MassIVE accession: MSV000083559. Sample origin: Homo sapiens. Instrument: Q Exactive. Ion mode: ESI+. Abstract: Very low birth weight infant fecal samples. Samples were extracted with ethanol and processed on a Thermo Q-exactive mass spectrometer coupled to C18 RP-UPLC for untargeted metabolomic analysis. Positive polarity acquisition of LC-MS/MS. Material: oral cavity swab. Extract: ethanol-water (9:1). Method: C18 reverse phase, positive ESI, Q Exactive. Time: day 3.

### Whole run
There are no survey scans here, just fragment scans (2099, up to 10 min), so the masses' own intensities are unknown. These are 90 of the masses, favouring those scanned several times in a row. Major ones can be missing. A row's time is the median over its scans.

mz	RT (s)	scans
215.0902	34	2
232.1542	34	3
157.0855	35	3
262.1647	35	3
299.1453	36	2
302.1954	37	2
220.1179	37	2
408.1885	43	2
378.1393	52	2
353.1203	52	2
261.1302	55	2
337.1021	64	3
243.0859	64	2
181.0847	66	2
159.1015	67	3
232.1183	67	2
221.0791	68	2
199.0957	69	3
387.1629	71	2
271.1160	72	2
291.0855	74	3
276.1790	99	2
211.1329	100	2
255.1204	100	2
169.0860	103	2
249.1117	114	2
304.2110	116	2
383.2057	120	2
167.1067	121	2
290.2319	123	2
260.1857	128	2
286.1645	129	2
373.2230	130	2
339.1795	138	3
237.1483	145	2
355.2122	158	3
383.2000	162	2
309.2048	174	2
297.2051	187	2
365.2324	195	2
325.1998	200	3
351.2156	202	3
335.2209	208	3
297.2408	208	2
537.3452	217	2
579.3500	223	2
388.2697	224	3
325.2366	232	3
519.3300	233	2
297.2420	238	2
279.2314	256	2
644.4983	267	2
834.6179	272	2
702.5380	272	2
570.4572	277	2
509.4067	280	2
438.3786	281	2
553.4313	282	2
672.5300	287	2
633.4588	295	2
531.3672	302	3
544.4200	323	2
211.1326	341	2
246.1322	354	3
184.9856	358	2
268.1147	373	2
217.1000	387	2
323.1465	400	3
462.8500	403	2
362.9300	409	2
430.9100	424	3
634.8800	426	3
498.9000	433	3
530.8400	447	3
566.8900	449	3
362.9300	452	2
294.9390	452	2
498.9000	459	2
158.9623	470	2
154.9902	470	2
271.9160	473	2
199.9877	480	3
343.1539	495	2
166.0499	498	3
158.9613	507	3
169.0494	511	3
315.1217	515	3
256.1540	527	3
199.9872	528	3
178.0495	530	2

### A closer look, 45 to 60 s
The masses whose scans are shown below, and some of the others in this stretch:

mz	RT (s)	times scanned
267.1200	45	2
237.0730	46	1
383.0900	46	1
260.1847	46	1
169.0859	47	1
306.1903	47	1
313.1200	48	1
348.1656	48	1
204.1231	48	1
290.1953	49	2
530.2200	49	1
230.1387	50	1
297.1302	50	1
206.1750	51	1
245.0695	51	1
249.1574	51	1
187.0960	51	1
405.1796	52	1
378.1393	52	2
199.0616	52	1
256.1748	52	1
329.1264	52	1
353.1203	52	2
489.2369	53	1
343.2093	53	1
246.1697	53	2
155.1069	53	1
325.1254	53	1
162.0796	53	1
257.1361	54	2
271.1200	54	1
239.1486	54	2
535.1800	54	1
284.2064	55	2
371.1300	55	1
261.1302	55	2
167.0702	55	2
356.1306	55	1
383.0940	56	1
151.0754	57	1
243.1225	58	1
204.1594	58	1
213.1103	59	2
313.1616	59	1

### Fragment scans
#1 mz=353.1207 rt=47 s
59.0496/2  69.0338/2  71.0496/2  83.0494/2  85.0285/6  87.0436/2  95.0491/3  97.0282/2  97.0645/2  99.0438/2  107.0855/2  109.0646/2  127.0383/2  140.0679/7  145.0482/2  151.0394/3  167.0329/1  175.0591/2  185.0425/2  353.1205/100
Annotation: Likely formula C15H22O8 ([M+Na]+, ion C15H22NaO8+). This scan alone may not settle the call. (p = 0.82).
Assigned peaks:
- 59.0496 C3H7O+
- 69.0338 C4H5O+
- 71.0496 C4H7O+
- 83.0494 C5H7O+
- 85.0285 C4H5O2+
- 87.0436 C4H7O2+
- 95.0491 C6H7O+
- 97.0282 C5H5O2+
- 97.0645 C6H9O+
- 99.0438 C5H7O2+
- 107.0855 C8H11+
- 109.0646 C7H9O+
- 127.0383 C6H7O3+
- 151.0394 C8H7O3+
- 185.0425 C6H10NaO5+
- 353.1205 precursor

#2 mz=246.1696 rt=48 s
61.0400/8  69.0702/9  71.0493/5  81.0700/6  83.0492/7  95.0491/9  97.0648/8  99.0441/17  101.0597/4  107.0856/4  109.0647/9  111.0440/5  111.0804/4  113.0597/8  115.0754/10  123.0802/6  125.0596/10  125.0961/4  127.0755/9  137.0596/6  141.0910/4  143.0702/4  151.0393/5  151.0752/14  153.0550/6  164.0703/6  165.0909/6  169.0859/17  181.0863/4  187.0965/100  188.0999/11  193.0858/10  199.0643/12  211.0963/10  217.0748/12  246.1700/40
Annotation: Likely formula C12H24NO4 ([M]+, ion C12H24NO4+). (p = 0.74).
Possible structures for C12H24NO4 [M]+ (probability):
- 2-(6-carboxyhexanoyloxy)ethyl-trimethylazanium, C[N+](C)(C)CCOC(=O)CCCCCC(=O)O (in silico): 0.12
- something else: 0.88
Assigned peaks:
- 69.0702 C5H9+
- 71.0493 C4H7O+
- 81.0700 C6H9+
- 83.0492 C5H7O+
- 95.0491 C6H7O+
- 97.0648 C6H9O+
- 99.0441 C5H7O2+
- 101.0597 C5H9O2+
- 107.0856 C8H11+
- 109.0647 C7H9O+
- 111.0440 C6H7O2+
- 111.0804 C7H11O+
- 113.0597 C6H9O2+
- 115.0754 C6H11O2+
- 125.0596 C7H9O2+
- 127.0755 C7H11O2+
- 141.0910 C8H13O2+
- 143.0702 C7H11O3+
- 151.0752 C9H11O2+
- 165.0909 C10H13O2+
- 169.0859 C9H13O3+
- 187.0965 C9H15O4+
- 246.1700 precursor

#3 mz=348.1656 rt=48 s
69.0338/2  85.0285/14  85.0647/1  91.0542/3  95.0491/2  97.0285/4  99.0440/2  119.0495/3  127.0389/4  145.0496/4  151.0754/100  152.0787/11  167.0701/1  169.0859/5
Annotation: Comes out with scan 1, and together they fit one molecule, C15H22O8, as [M+Na]+ there and [M+NH4]+ here. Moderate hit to Homovanillyl alcohol 4-O-glucoside, C(O)Cc1ccc(OC2OC(CO)C(O)C(O)C2O)c(OC)c1; C15H22O8 as [M+NH4]+. The formula is firmer than the structure.
Assigned peaks:
- 85.0285 C4H5O2+
- 91.0542 C7H7+
- 119.0495 C8H7O+
- 145.0496 C6H9O4+
- 151.0754 C9H11O2+
- 169.0859 C9H13O3+

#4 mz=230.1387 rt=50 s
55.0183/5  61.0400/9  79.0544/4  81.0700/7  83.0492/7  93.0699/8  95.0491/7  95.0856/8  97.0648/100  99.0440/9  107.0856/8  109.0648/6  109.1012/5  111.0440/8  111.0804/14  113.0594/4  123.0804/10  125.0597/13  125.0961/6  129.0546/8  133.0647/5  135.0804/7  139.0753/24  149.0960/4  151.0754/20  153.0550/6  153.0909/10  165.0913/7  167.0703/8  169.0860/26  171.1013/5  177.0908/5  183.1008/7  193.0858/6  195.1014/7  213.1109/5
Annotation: Likely formula C11H16O4 ([M+NH4]+, ion C11H20NO4+). (p = 0.86).
Assigned peaks:
- 55.0183 C3H3O+
- 79.0544 C6H7+
- 81.0700 C6H9+
- 83.0492 C5H7O+
- 93.0699 C7H9+
- 95.0491 C6H7O+
- 95.0856 C7H11+
- 97.0648 C6H9O+
- 99.0440 C5H7O2+
- 107.0856 C8H11+
- 109.0648 C7H9O+
- 109.1012 C8H13+
- 111.0440 C6H7O2+
- 111.0804 C7H11O+
- 113.0594 C6H9O2+
- 125.0597 C7H9O2+
- 129.0546 C6H9O3+
- 133.0647 C9H9O+
- 139.0753 C8H11O2+
- 151.0754 C9H11O2+
- 153.0550 C8H9O3+
- 165.0913 C10H13O2+
- 167.0703 C9H11O3+
- 169.0860 C9H13O3+
- 171.1013 C9H15O3+
- 177.0908 C11H13O2+
- 183.1008 C10H15O3+
- 195.1014 C11H15O3+
- 213.1109 C11H17O4+

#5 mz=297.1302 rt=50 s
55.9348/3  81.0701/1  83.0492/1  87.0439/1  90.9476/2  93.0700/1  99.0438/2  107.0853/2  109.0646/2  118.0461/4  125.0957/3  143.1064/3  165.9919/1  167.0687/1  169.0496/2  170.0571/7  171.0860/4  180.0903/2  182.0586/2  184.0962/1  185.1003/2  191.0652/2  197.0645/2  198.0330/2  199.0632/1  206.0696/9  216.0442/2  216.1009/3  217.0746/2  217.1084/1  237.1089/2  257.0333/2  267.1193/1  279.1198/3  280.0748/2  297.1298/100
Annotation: Neutral losses: H2O to 279.1198, C2H4O2 to 237.1089. Low-mass fragments fit 107.0853 C8H11+, 93.0700 C7H9+, 87.0439 C4H7O2+, 81.0701 C6H9+. No formula scored well. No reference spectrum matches.

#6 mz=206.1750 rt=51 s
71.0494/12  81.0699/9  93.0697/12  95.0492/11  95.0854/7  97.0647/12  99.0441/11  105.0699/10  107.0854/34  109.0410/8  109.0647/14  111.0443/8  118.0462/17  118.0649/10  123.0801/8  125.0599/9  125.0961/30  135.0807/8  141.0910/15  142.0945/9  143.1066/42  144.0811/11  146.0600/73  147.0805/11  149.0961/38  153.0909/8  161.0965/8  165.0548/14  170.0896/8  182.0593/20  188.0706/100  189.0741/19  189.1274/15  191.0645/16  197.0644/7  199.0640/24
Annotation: Likely formula C10H20O3 ([M+NH4]+, ion C10H24NO3+). Much of the strong signal is not assigned to this ion.

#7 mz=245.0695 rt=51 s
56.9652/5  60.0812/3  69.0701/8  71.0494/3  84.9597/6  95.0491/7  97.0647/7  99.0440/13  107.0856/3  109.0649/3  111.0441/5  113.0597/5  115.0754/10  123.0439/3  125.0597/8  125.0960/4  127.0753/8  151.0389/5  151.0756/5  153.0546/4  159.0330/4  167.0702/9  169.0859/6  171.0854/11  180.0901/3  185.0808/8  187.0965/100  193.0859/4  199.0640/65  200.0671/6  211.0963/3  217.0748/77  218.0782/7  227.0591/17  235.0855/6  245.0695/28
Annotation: Neutral losses: H2O to 227.0591, CO to 217.0748, CH2O2 to 199.0640. Ranked ion formulas (unconfirmed): C8H13N4O3S+ 0.81. The first would be C8H12N4O3S as [M+H]+. If C8H13N4O3S+: peaks explained: 227.0591 C8H11N4O2S+, 217.0748 C7H13N4O2S+, 199.0640 C7H11N4OS+, 159.0330 C4H7N4OS+, 115.0754 C6H11O2+, 113.0597 C6H9O2+, 111.0441 C6H7O2+, 99.0440 C5H7O2+, 97.0647 C6H9O+, 95.0491 C6H7O+, 69.0701 C5H9+. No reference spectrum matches.

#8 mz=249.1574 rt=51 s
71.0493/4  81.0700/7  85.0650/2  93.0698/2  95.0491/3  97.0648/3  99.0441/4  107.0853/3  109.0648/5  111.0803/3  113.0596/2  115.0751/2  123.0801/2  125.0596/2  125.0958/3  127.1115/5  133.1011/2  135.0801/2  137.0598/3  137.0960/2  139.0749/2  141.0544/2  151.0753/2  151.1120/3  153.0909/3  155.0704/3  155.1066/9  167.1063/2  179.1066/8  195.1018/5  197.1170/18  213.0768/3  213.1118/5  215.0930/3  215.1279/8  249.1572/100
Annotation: Low-mass fragments fit 107.0853 C8H11+, 93.0698 C7H9+, 81.0700 C6H9+. No formula scored well. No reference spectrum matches.

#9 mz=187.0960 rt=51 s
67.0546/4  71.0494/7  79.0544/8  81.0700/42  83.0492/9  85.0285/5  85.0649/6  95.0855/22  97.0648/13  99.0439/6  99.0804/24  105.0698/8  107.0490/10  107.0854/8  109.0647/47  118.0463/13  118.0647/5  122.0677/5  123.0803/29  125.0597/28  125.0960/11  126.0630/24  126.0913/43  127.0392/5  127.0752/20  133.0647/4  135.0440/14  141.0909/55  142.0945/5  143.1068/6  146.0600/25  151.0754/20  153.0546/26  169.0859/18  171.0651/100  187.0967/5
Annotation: Ion formula C9H15O4+; adduct and structure open. May be an in-source fragment. (p = 1.00).
Assigned peaks:
- 67.0546 C5H7+
- 71.0494 C4H7O+
- 79.0544 C6H7+
- 81.0700 C6H9+
- 83.0492 C5H7O+
- 85.0285 C4H5O2+
- 85.0649 C5H9O+
- 95.0855 C7H11+
- 97.0648 C6H9O+
- 99.0439 C5H7O2+
- 99.0804 C6H11O+
- 105.0698 C8H9+
- 107.0490 C7H7O+
- 107.0854 C8H11+
- 109.0647 C7H9O+
- 125.0597 C7H9O2+
- 127.0392 C6H7O3+
- 127.0752 C7H11O2+
- 133.0647 C9H9O+
- 135.0440 C8H7O2+
- 141.0909 C8H13O2+
- 143.1068 C8H15O2+
- 151.0754 C9H11O2+
- 153.0546 C8H9O3+
- 169.0859 C9H13O3+
- 171.0651 C8H11O4+
- 187.0967 precursor

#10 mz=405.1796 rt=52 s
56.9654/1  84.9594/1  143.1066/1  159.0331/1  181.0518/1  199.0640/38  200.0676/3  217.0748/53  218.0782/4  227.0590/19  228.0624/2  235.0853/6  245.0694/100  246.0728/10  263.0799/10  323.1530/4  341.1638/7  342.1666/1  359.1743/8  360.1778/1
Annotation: Ranked ion formulas (unconfirmed): C16H29N4O6S+ 0.16. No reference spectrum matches.

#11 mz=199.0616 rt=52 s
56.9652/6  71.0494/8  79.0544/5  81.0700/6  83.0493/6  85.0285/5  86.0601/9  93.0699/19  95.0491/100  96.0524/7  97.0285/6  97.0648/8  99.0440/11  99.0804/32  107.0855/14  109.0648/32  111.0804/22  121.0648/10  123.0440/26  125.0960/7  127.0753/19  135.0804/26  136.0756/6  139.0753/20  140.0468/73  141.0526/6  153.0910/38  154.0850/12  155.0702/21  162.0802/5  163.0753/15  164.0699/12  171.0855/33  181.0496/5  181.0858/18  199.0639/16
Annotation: Tentative composition C9H11O5+. This scan alone may not settle the call. (p = 0.66).
Possible structures for C9H10O5 [M+H]+ (probability):
- Syringic acid, COc1cc(C(=O)O)cc(OC)c1O: 0.21
- 3-Hydroxy-4,5-dimethoxybenzoic acid, COc1cc(C(=O)O)cc(O)c1OC: 0.10
- something else: 0.69
Assigned peaks:
- 71.0494 C4H7O+
- 79.0544 C6H7+
- 81.0700 C6H9+
- 83.0493 C5H7O+
- 85.0285 C4H5O2+
- 93.0699 C7H9+
- 95.0491 C6H7O+
- 97.0285 C5H5O2+
- 97.0648 C6H9O+
- 99.0440 C5H7O2+
- 99.0804 C6H11O+
- 109.0648 C7H9O+
- 111.0804 C7H11O+
- 121.0648 C8H9O+
- 123.0440 C7H7O2+
- 127.0753 C7H11O2+
- 155.0702 C8H11O3+
- 181.0496 C9H9O4+

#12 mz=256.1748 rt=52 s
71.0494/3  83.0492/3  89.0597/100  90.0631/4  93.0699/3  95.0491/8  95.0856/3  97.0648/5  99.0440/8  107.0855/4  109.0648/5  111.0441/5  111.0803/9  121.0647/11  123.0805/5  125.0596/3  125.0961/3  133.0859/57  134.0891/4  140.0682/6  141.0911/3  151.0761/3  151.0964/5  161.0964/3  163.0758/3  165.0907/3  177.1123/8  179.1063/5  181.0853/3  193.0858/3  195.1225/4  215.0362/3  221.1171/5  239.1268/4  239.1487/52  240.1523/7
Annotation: Tentatively pentaethylene glycol, OCCOCCOCCOCCOCCO (C10H22O6, [M+NH4]+). (p = 0.61).
Possible structures for C10H22O6 [M+NH4]+ (probability):
- pentaethylene glycol, OCCOCCOCCOCCOCCO: 0.61
- something else: 0.39
Assigned peaks:
- 89.0597 C4H9O2+
- 95.0491 C6H7O+
- 97.0648 C6H9O+
- 99.0440 C5H7O2+
- 109.0648 C7H9O+
- 111.0441 C6H7O2+
- 111.0803 C7H11O+
- 121.0647 C8H9O+
- 151.0964 C6H15O4+
- 177.1123 C8H17O4+
- 195.1225 C8H19O5+
- 239.1487 C10H23O6+

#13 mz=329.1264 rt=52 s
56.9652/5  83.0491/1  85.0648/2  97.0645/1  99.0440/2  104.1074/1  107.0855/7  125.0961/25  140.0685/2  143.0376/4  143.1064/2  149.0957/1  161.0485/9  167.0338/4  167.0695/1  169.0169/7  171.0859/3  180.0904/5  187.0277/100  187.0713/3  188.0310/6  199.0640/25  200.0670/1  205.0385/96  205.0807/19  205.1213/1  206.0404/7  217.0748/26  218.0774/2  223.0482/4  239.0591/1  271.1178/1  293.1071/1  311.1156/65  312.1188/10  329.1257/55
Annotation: Neutral losses: H2O to 311.1156. Low-mass fragments fit 107.0855 C8H11+. No formula scored well. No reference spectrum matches.

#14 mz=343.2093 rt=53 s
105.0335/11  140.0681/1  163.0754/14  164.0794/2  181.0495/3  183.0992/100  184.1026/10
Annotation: Ion formula C16H32NaO6+; adduct and structure open. (p = 0.97).
Assigned peaks:
- 105.0335 C7H5O+
- 163.0754 C10H11O2+
- 183.0992 C8H16NaO3+

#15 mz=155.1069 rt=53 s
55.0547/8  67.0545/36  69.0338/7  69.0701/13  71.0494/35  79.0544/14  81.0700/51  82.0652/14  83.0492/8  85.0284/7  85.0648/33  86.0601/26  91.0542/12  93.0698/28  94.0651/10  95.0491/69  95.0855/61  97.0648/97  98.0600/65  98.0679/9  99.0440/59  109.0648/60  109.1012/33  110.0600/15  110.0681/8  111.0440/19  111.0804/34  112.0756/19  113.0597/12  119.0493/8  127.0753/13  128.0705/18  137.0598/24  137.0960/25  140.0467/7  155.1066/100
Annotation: Likely formula C9H14O2 ([M+H]+, ion C9H15O2+). (p = 0.94).
Assigned peaks:
- 55.0547 C4H7+
- 67.0545 C5H7+
- 69.0338 C4H5O+
- 69.0701 C5H9+
- 71.0494 C4H7O+
- 79.0544 C6H7+
- 81.0700 C6H9+
- 83.0492 C5H7O+
- 85.0284 C4H5O2+
- 85.0648 C5H9O+
- 91.0542 C7H7+
- 93.0698 C7H9+
- 95.0491 C6H7O+
- 95.0855 C7H11+
- 97.0648 C6H9O+
- 99.0440 C5H7O2+
- 109.0648 C7H9O+
- 109.1012 C8H13+
- 111.0440 C6H7O2+
- 111.0804 C7H11O+
- 113.0597 C6H9O2+
- 127.0753 C7H11O2+
- 155.1066 precursor

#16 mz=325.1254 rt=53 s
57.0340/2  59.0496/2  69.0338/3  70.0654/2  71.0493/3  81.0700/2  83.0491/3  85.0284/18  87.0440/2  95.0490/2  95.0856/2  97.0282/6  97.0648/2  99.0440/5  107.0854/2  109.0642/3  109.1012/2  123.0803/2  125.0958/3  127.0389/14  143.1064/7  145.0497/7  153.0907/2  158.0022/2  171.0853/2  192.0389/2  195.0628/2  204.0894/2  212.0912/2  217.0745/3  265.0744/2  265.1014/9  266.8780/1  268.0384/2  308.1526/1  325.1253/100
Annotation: Tentative composition C14H22NaO7+. This scan alone may not settle the call. (p = 0.67).
Assigned peaks:
- 57.0340 C3H5O+
- 59.0496 C3H7O+
- 69.0338 C4H5O+
- 71.0493 C4H7O+
- 81.0700 C6H9+
- 83.0491 C5H7O+
- 85.0284 C4H5O2+
- 87.0440 C4H7O2+
- 95.0490 C6H7O+
- 95.0856 C7H11+
- 97.0282 C5H5O2+
- 97.0648 C6H9O+
- 99.0440 C5H7O2+
- 107.0854 C8H11+
- 109.0642 C7H9O+
- 109.1012 C8H13+
- 127.0389 C6H7O3+
- 143.1064 C8H15O2+
- 145.0497 C6H9O4+
- 195.0628 C8H12NaO4+
- 325.1253 precursor

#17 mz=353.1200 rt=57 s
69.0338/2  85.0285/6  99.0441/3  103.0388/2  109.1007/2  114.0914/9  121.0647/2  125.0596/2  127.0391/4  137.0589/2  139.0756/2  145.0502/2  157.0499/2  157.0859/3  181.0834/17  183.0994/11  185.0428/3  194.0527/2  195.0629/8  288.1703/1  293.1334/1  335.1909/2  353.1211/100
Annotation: Appears at about the same time as scan 3, and together they fit one molecule, C15H22O8, as [M+NH4]+ there and [M+Na]+ here. So this ion is probably C15H22NaO8+.
Assigned peaks:
- 69.0338 C4H5O+
- 85.0285 C4H5O2+
- 99.0441 C5H7O2+
- 103.0388 C4H7O3+
- 109.1007 C8H13+
- 121.0647 C8H9O+
- 125.0596 C7H9O2+
- 127.0391 C6H7O3+
- 137.0589 C8H9O2+
- 139.0756 C8H11O2+
- 145.0502 C6H9O4+
- 157.0499 C7H9O4+
- 157.0859 C8H13O3+
- 181.0834 C8H14NaO3+
- 183.0994 C8H16NaO3+
- 185.0428 C6H10NaO5+
- 195.0629 C8H12NaO4+
- 353.1211 precursor

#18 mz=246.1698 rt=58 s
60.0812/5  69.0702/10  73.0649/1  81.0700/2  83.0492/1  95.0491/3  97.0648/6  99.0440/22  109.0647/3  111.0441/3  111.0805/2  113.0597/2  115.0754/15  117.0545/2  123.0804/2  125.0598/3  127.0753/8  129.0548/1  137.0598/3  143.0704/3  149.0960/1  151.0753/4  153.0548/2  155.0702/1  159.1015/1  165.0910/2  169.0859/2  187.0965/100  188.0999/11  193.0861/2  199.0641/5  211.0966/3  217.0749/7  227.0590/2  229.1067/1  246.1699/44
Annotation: Likely formula C12H24NO4 ([M]+, ion C12H24NO4+). (p = 0.75).
Possible structures for C12H24NO4 [M]+ (probability):
- 2-(6-carboxyhexanoyloxy)ethyl-trimethylazanium, C[N+](C)(C)CCOC(=O)CCCCCC(=O)O (in silico): 0.12
- something else: 0.88
Assigned peaks:
- 60.0812 C3H10N+
- 69.0702 C5H9+
- 97.0648 C6H9O+
- 99.0440 C5H7O2+
- 115.0754 C6H11O2+
- 127.0753 C7H11O2+
- 151.0753 C9H11O2+
- 187.0965 C9H15O4+
- 246.1699 precursor

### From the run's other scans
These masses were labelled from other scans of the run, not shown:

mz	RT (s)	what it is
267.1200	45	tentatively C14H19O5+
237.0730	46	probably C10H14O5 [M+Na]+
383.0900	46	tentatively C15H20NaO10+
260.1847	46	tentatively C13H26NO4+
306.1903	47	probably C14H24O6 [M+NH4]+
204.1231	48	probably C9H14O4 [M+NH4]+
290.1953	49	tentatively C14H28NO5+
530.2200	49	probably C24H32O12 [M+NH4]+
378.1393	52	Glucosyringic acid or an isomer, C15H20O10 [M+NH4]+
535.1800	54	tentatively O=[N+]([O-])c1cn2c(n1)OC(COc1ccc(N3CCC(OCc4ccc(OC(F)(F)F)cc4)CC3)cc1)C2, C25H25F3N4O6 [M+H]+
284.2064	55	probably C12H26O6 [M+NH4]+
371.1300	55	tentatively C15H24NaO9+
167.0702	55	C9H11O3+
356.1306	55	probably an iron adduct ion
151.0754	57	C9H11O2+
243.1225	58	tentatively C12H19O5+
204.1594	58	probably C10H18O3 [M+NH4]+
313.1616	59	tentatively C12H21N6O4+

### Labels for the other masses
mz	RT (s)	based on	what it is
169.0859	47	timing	probably [M+H-H2O]+ of the molecule that gives 204.1231 (C9H14O4)
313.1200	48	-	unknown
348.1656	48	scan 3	tentatively Homovanillyl alcohol 4-O-glucoside or an isomer, C15H22O8 [M+NH4]+
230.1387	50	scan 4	probably C11H16O4 [M+NH4]+
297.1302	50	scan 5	unknown
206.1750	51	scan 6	probably C10H20O3 [M+NH4]+ (the spectrum may be mixed)
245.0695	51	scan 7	unknown
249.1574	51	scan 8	unknown
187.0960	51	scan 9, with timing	probably [M+H]+ of the molecule that gives 204.1231 (C9H14O4)
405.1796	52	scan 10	unknown
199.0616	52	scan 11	tentatively C9H11O5+
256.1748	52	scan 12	tentatively pentaethylene glycol, C10H22O6 [M+NH4]+, usually a lab contaminant
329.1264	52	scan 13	unknown
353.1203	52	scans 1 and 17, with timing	probably [M+Na]+ of the molecule that gives 348.1656 (tentatively Homovanillyl alcohol 4-O-glucoside or an isomer)
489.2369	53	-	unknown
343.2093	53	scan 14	C16H32NaO6+
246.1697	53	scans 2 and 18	probably C12H24NO4 [M]+
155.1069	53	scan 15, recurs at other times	probably C9H14O2 [M+H]+ (perhaps background, or a peak's tail)
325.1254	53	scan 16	tentatively C14H22NaO7+
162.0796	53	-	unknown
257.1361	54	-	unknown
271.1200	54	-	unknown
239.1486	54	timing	probably [M+H]+ of the molecule that gives 256.1748 (tentatively pentaethylene glycol), usually a lab contaminant
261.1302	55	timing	probably [M+Na]+ of the molecule that gives 256.1748 (tentatively pentaethylene glycol), usually a lab contaminant
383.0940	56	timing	probably [M+Na]+ of the molecule that gives 378.1393 (Glucosyringic acid or an isomer)
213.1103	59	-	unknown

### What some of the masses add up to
- At 48 s, 2 masses probably come from one molecule, tentatively Homovanillyl alcohol 4-O-glucoside or an isomer (C15H22O8): 348.1656 [M+NH4]+ and 353.1203 [M+Na]+.
- At 48 s, 3 masses probably come from one molecule, C9H14O4: 204.1231 [M+NH4]+, 187.0960 [M+H]+ and 169.0859 [M+H-H2O]+.
- At 52 s, 2 masses probably come from one molecule, Glucosyringic acid or an isomer (C15H20O10): 378.1393 [M+NH4]+ and 383.0940 [M+Na]+.
- At 52 s, 3 masses probably come from one molecule, tentatively pentaethylene glycol (C10H22O6), usually a lab contaminant: 256.1748 [M+NH4]+, 239.1486 [M+H]+ and 261.1302 [M+Na]+.